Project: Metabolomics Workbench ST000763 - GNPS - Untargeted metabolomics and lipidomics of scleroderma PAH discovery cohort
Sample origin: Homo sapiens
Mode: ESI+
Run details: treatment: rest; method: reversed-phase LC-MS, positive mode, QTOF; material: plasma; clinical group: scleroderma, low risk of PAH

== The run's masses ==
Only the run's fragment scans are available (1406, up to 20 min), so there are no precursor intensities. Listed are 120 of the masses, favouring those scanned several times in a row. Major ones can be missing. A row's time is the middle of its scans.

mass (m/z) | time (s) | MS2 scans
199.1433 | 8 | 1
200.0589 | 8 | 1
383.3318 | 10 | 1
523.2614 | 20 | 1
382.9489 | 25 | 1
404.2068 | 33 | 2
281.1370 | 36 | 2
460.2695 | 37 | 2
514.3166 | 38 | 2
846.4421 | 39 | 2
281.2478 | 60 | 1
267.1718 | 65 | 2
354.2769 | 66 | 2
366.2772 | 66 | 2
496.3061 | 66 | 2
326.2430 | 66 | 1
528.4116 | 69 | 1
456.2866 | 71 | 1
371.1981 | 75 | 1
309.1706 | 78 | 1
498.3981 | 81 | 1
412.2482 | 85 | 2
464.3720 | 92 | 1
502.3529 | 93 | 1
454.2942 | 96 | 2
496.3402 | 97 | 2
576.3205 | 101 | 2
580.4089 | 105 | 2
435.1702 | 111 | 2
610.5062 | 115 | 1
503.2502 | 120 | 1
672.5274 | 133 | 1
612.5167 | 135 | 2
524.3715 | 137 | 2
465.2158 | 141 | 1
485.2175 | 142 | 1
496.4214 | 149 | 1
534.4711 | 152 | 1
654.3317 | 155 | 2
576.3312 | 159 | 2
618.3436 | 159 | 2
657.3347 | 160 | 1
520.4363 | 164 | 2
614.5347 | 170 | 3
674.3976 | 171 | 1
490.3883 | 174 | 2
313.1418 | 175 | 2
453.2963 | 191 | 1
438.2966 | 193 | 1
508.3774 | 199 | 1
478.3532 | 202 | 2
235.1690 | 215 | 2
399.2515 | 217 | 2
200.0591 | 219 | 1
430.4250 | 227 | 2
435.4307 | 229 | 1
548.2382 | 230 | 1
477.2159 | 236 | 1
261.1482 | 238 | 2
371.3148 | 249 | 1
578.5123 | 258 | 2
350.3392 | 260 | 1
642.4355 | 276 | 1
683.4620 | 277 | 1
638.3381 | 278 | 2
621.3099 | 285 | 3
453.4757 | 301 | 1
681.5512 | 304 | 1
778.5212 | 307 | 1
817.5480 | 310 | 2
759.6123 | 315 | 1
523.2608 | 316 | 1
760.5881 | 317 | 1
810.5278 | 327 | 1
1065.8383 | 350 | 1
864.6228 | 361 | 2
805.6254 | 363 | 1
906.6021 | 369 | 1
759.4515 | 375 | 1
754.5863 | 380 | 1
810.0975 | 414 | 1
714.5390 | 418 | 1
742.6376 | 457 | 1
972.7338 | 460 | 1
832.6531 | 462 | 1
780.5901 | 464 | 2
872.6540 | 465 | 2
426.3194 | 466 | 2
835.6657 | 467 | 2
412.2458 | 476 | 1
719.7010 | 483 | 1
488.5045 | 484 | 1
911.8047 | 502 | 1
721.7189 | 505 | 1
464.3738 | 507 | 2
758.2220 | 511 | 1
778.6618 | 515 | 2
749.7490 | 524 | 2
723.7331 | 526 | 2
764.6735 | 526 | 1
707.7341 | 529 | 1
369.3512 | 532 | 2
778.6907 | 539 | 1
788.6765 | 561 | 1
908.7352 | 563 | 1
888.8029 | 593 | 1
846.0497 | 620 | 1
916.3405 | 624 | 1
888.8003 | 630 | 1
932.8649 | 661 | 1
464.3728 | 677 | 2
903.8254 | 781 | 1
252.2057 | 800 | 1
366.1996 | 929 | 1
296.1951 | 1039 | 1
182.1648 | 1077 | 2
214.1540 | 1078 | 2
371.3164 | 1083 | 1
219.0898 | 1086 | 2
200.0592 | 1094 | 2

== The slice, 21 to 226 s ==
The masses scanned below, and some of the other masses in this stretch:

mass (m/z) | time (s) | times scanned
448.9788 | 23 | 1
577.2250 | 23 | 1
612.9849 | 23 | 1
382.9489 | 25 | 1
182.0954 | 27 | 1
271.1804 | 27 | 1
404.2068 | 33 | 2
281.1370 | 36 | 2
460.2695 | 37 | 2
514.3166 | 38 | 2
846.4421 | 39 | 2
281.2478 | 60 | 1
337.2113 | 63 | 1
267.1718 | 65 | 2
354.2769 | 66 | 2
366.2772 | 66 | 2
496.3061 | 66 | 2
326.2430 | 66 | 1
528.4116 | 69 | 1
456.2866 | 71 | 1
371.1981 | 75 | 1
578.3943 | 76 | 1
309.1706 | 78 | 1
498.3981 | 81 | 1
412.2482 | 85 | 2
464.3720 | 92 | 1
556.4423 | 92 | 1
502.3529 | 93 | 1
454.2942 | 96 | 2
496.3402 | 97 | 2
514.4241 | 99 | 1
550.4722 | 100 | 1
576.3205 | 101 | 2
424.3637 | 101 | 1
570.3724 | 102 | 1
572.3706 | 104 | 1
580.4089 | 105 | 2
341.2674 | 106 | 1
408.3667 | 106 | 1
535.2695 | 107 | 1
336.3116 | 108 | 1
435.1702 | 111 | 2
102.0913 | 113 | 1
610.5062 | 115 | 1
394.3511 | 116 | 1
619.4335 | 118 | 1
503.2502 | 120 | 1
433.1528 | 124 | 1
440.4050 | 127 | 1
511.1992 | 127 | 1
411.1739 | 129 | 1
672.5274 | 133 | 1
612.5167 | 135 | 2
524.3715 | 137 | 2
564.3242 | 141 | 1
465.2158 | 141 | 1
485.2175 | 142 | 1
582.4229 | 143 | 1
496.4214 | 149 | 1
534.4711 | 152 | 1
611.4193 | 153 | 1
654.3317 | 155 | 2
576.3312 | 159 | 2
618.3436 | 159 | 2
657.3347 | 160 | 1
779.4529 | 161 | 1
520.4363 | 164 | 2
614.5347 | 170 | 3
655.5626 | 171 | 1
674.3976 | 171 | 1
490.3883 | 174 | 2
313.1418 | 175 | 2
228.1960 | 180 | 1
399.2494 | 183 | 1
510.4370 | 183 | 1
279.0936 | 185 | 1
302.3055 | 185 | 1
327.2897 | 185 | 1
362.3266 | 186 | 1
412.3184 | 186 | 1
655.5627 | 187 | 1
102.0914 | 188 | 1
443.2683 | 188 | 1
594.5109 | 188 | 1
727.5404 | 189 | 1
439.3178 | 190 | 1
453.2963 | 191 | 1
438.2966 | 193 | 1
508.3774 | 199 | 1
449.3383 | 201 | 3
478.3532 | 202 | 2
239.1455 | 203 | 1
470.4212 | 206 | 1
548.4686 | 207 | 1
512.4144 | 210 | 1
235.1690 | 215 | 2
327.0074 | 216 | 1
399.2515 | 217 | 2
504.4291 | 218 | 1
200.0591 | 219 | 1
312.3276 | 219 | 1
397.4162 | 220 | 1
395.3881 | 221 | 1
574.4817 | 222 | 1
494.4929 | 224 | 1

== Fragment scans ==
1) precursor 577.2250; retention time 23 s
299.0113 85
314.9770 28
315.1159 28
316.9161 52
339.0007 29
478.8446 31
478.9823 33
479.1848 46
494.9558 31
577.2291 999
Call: Best ion formula, uncertain: C27H38NaO12+.

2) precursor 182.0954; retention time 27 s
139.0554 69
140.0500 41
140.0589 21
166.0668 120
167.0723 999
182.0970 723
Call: Likely formula C13H11N ([M+H]+, ion C13H12N+).
Peaks: m/z 139.0554 C11H7+; m/z 140.0500 C10H6N+; m/z 167.0723 C12H9N+•; m/z 182.0970 C13H12N+ precursor

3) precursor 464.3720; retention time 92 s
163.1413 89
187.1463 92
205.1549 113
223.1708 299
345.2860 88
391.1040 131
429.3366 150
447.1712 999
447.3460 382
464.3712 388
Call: Best ion formula, uncertain: C28H50NO4+. This scan alone may not settle the call.

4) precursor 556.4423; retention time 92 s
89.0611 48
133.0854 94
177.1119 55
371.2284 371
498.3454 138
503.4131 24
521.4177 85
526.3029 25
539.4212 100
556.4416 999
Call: [M+NH4]+ of C28H58O9; a weak lead is Octaethylene glycol monododecyl ether, CCCCCCCCCCCCOCCOCCOCCOCCOCCOCCOCCOCCO or something close to it. Likely class: Organooxygen compounds.
Peaks: m/z 133.0854 C6H13O3+; m/z 177.1119 C8H17O4+; m/z 371.2284 C16H35O9+; m/z 556.4416 C28H62NO9+ precursor

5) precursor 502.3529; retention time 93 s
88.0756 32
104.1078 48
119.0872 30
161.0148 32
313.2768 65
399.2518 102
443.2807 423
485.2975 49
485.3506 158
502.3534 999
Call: Losses from the precursor: C3H9N to 443.2807. Low-mass fragments fit 104.1078 C5H14NO+, 88.0756 C4H10NO+. No confident formula. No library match.

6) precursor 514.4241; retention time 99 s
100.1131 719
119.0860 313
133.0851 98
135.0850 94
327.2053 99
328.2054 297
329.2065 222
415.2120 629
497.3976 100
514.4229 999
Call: Best ion formula, uncertain: C26H58NO8+. The selected precursor is its M+2 isotope peak.

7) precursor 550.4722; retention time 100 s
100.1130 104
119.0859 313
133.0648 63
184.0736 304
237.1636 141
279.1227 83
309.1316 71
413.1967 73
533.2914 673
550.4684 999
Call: Low-mass fragments fit 119.0859 C9H11+, 100.1130 C6H14N+. No confident formula. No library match.

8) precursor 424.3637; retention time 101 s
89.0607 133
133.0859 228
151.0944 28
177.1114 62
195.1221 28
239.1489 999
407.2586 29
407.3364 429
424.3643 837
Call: Likely Laureth-5, CCCCCCCCCCCCOCCOCCOCCOCCOCCO or a close isomer (C22H46O6, [M+NH4]+). Likely class: Organooxygen compounds.
Peaks: m/z 239.1489 C10H23O6+; m/z 407.3364 C22H47O6+; m/z 424.3643 C22H50NO6+ precursor

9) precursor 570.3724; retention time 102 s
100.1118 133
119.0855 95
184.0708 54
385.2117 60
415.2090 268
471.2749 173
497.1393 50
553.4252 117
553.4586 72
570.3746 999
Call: Low-mass fragments fit 119.0855 C9H11+, 100.1118 C6H14N+. No confident formula. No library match.

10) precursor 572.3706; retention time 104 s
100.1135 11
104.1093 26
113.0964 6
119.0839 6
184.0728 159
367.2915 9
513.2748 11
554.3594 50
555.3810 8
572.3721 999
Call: Best ion formula, uncertain: C30H55NO7P+. Likely class: Glycerophospholipids.
Peaks: m/z 184.0728 C5H15NO4P+; m/z 554.3594 C30H53NO6P+; m/z 572.3721 C30H55NO7P+ precursor

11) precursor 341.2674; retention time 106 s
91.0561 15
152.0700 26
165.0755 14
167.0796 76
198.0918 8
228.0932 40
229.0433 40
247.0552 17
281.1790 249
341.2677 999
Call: Composition C18H38NaO4+; not identified further. This ion alone may not settle the call.

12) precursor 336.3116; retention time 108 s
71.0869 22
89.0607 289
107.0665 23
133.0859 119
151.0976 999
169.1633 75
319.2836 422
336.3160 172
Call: Likely Triethylene Glycol Monododecyl Ether, CCCCCCCCCCCCOCCOCCOCCO or a close isomer (C18H38O4, [M+NH4]+). Likely class: Organooxygen compounds.
Peaks: m/z 151.0976 C6H15O4+; m/z 319.2836 C18H39O4+

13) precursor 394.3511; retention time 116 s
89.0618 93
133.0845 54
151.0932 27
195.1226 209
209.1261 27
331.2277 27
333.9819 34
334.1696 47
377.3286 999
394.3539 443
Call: Likely formula C21H44O5 ([M+NH4]+, ion C21H48NO5+). This scan alone may not settle the call.
Peaks: m/z 195.1226 C8H19O5+; m/z 377.3286 C21H45O5+; m/z 394.3539 C21H48NO5+ precursor

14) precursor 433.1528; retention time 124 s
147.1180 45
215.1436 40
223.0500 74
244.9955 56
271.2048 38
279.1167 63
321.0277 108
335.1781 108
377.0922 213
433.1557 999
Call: Losses from the precursor: C4H8 to 377.0922, H3PO4 to 335.1781. Low-mass fragments fit 147.1180 C11H15+. Formula candidates: C21H26N2O6P+ 0.39. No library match.

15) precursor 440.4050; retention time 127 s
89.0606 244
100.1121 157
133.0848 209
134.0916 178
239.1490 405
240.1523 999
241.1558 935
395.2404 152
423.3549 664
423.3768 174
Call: Losses from the precursor: NH3 to 423.3768. Low-mass fragments fit 100.1121 C6H14N+, 89.0606 C4H9O2+. No confident formula. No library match.

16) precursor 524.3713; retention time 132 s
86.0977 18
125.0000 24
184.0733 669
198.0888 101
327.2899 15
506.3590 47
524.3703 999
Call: Composition C26H55NO7P+; not identified further. Likely class: Glycerophospholipids.
Peaks: m/z 184.0733 C5H15NO4P+; m/z 198.0888 C6H17NO4P+; m/z 506.3590 C26H53NO6P+; m/z 524.3703 C26H55NO7P+ precursor

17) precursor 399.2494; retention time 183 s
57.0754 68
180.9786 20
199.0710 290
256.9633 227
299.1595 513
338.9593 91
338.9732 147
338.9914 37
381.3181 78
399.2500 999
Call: Best ion formula, uncertain: C18H40O7P+. This scan alone may not settle the call.

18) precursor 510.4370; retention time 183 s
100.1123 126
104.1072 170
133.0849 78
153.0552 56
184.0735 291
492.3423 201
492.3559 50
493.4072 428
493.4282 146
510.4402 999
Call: Low-mass fragments fit 104.1072 C5H14NO+, 100.1123 C6H14N+. No confident formula. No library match.

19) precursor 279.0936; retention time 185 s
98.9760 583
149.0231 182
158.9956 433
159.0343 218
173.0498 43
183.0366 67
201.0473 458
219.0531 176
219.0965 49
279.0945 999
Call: Composition C18H16OP+; not identified further.

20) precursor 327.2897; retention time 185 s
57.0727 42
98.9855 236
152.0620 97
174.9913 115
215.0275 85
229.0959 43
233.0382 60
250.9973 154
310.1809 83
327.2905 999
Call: Best ion formula, uncertain: C20H39O3+. This ion alone may not settle the call.

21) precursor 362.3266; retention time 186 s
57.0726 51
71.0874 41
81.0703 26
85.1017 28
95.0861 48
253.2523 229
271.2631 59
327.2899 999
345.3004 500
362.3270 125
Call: Probably MG 17:0, C20H40O4, as [M+NH4]+.
Peaks: m/z 95.0861 C7H11+; m/z 253.2523 C17H33O+; m/z 271.2631 C17H35O2+; m/z 327.2899 C20H39O3+; m/z 345.3004 C20H41O4+; m/z 362.3270 C20H44NO4+ precursor

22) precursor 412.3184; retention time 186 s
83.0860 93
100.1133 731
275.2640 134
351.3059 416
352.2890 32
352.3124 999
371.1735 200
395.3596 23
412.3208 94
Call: Low-mass fragments fit 100.1133 C6H14N+, 83.0860 C6H11+. Formula candidates: C27H42NO2+ 0.19. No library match.

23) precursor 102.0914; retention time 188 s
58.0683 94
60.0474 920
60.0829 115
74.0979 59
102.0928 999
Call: Best ion formula, uncertain: C5H12NO+.

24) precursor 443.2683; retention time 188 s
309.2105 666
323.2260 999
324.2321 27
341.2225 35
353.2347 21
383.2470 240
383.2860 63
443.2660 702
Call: Losses from the precursor: C2H4O2 to 383.2470. Formula candidates: C21H39N4O4S+ 0.10. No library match.

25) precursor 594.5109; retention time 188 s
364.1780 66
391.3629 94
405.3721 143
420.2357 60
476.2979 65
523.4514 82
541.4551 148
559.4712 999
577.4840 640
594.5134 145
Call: Likely formula C36H64O5 ([M+NH4]+, ion C36H68NO5+).
Peaks: m/z 405.3721 C27H49O2+; m/z 523.4514 C36H59O2+; m/z 559.4712 C36H63O4+; m/z 577.4840 C36H65O5+; m/z 594.5134 C36H68NO5+ precursor

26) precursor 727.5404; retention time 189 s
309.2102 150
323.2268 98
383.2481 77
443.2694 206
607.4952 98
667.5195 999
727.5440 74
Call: Losses from the precursor: C2H4O2 to 667.5195. Formula candidates: C40H76N2O7P+ 0.16. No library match.

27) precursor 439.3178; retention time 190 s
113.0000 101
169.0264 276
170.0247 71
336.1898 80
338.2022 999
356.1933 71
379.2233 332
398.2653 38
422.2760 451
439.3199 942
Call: Composition C27H44NaO3+; not identified further. This ion alone may not settle the call.

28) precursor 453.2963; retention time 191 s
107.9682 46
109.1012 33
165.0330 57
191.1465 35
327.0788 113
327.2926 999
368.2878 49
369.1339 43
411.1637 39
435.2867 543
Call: Losses from the precursor: H2O to 435.2867. Formula candidates: C24H41N2O6+ 0.76. The first would be C24H40N2O6 as [M+H]+. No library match.

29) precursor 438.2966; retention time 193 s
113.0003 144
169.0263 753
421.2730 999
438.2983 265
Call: Formula candidates: C21H45NO6P+ 0.69. Under C21H45NO6P+: fragment formulas: 421.2730 C21H42O6P+, 169.0263 C4H10O5P+, 113.0003 CH6O4P+. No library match.

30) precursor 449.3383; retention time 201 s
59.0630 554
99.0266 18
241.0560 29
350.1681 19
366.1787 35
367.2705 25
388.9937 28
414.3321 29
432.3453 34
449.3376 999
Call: Best ion formula, uncertain: C26H45N2O4+. This scan alone may not settle the call.

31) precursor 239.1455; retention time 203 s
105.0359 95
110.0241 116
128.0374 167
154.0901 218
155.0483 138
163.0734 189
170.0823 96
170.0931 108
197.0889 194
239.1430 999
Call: No confident formula. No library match.

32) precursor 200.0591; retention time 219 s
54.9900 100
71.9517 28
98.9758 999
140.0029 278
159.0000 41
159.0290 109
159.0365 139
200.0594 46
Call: Likely calcium adduct ion: CaC7H14NO3+.

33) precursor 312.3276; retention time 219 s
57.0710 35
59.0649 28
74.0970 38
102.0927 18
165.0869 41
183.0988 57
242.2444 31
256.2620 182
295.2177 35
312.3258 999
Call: Low-mass fragments fit 74.0970 C4H12N+, 57.0710 C4H9+. No confident formula. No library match.

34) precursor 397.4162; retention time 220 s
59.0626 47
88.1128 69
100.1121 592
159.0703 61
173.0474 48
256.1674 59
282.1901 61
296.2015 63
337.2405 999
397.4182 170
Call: Composition C25H53N2O+; not identified further. This scan alone may not settle the call.

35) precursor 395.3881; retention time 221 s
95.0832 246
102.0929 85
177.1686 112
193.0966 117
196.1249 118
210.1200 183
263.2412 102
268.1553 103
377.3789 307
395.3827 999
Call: Losses from the precursor: H2O to 377.3789. No confident formula. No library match.

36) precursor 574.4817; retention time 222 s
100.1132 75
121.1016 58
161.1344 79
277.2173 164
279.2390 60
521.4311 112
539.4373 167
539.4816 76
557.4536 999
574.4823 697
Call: Composition C36H64NO4+; not identified further. This scan alone may not settle the call.
Peaks: m/z 121.1016 C9H13+; m/z 277.2173 C18H29O2+; m/z 557.4536 C36H61O4+; m/z 574.4823 C36H64NO4+ precursor

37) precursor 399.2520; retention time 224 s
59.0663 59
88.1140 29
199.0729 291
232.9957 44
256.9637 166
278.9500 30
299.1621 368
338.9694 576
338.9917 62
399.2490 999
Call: Best ion formula, uncertain: C18H40O7P+.

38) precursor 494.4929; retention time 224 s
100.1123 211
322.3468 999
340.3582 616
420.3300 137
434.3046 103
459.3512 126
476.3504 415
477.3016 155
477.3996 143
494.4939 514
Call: Best ion formula, uncertain: C32H64NO2+.
Peaks: m/z 100.1123 C6H14N+; m/z 322.3468 C22H44N+; m/z 340.3582 C22H46NO+; m/z 494.4939 C32H64NO2+ precursor

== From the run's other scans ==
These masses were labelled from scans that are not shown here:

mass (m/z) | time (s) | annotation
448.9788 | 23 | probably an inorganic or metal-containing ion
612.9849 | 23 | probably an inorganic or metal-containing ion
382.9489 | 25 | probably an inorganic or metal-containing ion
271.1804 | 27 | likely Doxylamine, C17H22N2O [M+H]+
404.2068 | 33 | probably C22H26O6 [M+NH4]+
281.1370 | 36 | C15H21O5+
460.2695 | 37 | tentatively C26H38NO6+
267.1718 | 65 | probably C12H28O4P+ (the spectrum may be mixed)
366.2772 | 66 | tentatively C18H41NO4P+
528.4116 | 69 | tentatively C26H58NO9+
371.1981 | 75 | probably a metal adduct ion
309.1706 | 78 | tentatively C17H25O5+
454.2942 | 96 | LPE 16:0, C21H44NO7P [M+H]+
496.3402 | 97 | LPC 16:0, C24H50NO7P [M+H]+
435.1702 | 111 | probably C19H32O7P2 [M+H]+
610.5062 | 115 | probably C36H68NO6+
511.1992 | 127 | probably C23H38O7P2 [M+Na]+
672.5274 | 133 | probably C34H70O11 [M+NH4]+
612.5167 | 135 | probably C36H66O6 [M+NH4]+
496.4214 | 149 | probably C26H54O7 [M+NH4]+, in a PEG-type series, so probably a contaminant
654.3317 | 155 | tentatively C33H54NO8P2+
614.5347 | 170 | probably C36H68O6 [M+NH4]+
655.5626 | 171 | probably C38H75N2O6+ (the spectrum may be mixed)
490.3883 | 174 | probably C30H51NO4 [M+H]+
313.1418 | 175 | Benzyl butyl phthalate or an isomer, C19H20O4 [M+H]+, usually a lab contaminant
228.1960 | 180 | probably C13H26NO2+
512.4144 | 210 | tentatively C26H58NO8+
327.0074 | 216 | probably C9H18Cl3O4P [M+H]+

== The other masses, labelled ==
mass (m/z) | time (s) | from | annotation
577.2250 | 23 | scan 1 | tentatively C27H38NaO12+
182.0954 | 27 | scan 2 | probably C13H11N [M+H]+
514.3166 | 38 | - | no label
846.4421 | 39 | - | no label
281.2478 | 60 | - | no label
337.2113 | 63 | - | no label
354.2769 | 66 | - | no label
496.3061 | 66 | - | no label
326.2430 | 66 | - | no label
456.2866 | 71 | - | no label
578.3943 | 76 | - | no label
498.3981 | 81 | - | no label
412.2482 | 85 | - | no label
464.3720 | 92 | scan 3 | tentatively C28H50NO4+
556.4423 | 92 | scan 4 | tentatively Octaethylene glycol monododecyl ether or an isomer, C28H58O9 [M+NH4]+, usually a lab contaminant
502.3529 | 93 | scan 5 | no label
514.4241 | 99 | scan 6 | perhaps an isotope peak of C26H58NO8+
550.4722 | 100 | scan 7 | no label
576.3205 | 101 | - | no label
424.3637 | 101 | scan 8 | likely Laureth-5 or an isomer, C22H46O6 [M+NH4]+, usually a lab contaminant
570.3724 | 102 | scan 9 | no label
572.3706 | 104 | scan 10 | tentatively C30H55NO7P+
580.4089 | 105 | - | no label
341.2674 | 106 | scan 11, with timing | probably [M+Na]+ of the molecule that gives 336.3116 (likely Triethylene Glycol Monododecyl Ether or an isomer), usually a lab contaminant
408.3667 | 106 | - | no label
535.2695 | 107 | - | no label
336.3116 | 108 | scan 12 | likely Triethylene Glycol Monododecyl Ether or an isomer, C18H38O4 [M+NH4]+, usually a lab contaminant
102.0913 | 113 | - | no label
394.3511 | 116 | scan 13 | probably C21H44O5 [M+NH4]+, in a PEG-type series, so probably a contaminant
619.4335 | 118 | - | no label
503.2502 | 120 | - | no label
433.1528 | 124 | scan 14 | no label
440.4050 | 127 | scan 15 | no label
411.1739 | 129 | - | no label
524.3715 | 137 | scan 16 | C26H55NO7P+
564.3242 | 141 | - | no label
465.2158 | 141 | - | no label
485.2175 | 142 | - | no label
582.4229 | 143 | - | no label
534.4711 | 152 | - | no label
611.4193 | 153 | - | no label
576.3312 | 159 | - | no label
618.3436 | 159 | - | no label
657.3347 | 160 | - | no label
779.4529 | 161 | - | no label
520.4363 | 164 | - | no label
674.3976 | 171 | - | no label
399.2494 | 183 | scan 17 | tentatively C18H40O7P+
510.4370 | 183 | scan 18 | no label
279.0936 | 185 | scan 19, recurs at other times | probably C18H16OP+ (perhaps background, or a peak's tail)
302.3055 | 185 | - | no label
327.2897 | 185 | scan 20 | tentatively C20H39O3+
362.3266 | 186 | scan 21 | likely MG 17:0, C20H40O4 [M+NH4]+
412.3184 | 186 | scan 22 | no label
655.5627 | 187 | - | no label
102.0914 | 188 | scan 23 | tentatively C5H12NO+
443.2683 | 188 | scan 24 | no label
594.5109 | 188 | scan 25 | probably C36H64O5 [M+NH4]+
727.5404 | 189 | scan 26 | no label
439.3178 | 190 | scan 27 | probably C27H44NaO3+
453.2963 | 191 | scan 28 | no label
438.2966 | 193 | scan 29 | no label
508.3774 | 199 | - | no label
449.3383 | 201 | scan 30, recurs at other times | tentatively C26H45N2O4+ (perhaps background, or a peak's tail)
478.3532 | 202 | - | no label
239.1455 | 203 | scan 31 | no label
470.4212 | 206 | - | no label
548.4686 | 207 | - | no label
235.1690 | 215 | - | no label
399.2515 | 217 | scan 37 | tentatively C18H40O7P+
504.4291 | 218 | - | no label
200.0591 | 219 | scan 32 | probably a calcium adduct ion
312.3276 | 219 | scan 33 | no label
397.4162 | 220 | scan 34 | probably C25H53N2O+
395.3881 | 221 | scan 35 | no label
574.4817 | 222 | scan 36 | probably C36H64NO4+
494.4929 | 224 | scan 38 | tentatively C32H64NO2+

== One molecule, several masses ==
- At 108 s, 2 masses probably come from one molecule, likely Triethylene Glycol Monododecyl Ether or an isomer (C18H38O4), usually a lab contaminant: 336.3116 [M+NH4]+ and 341.2674 [M+Na]+.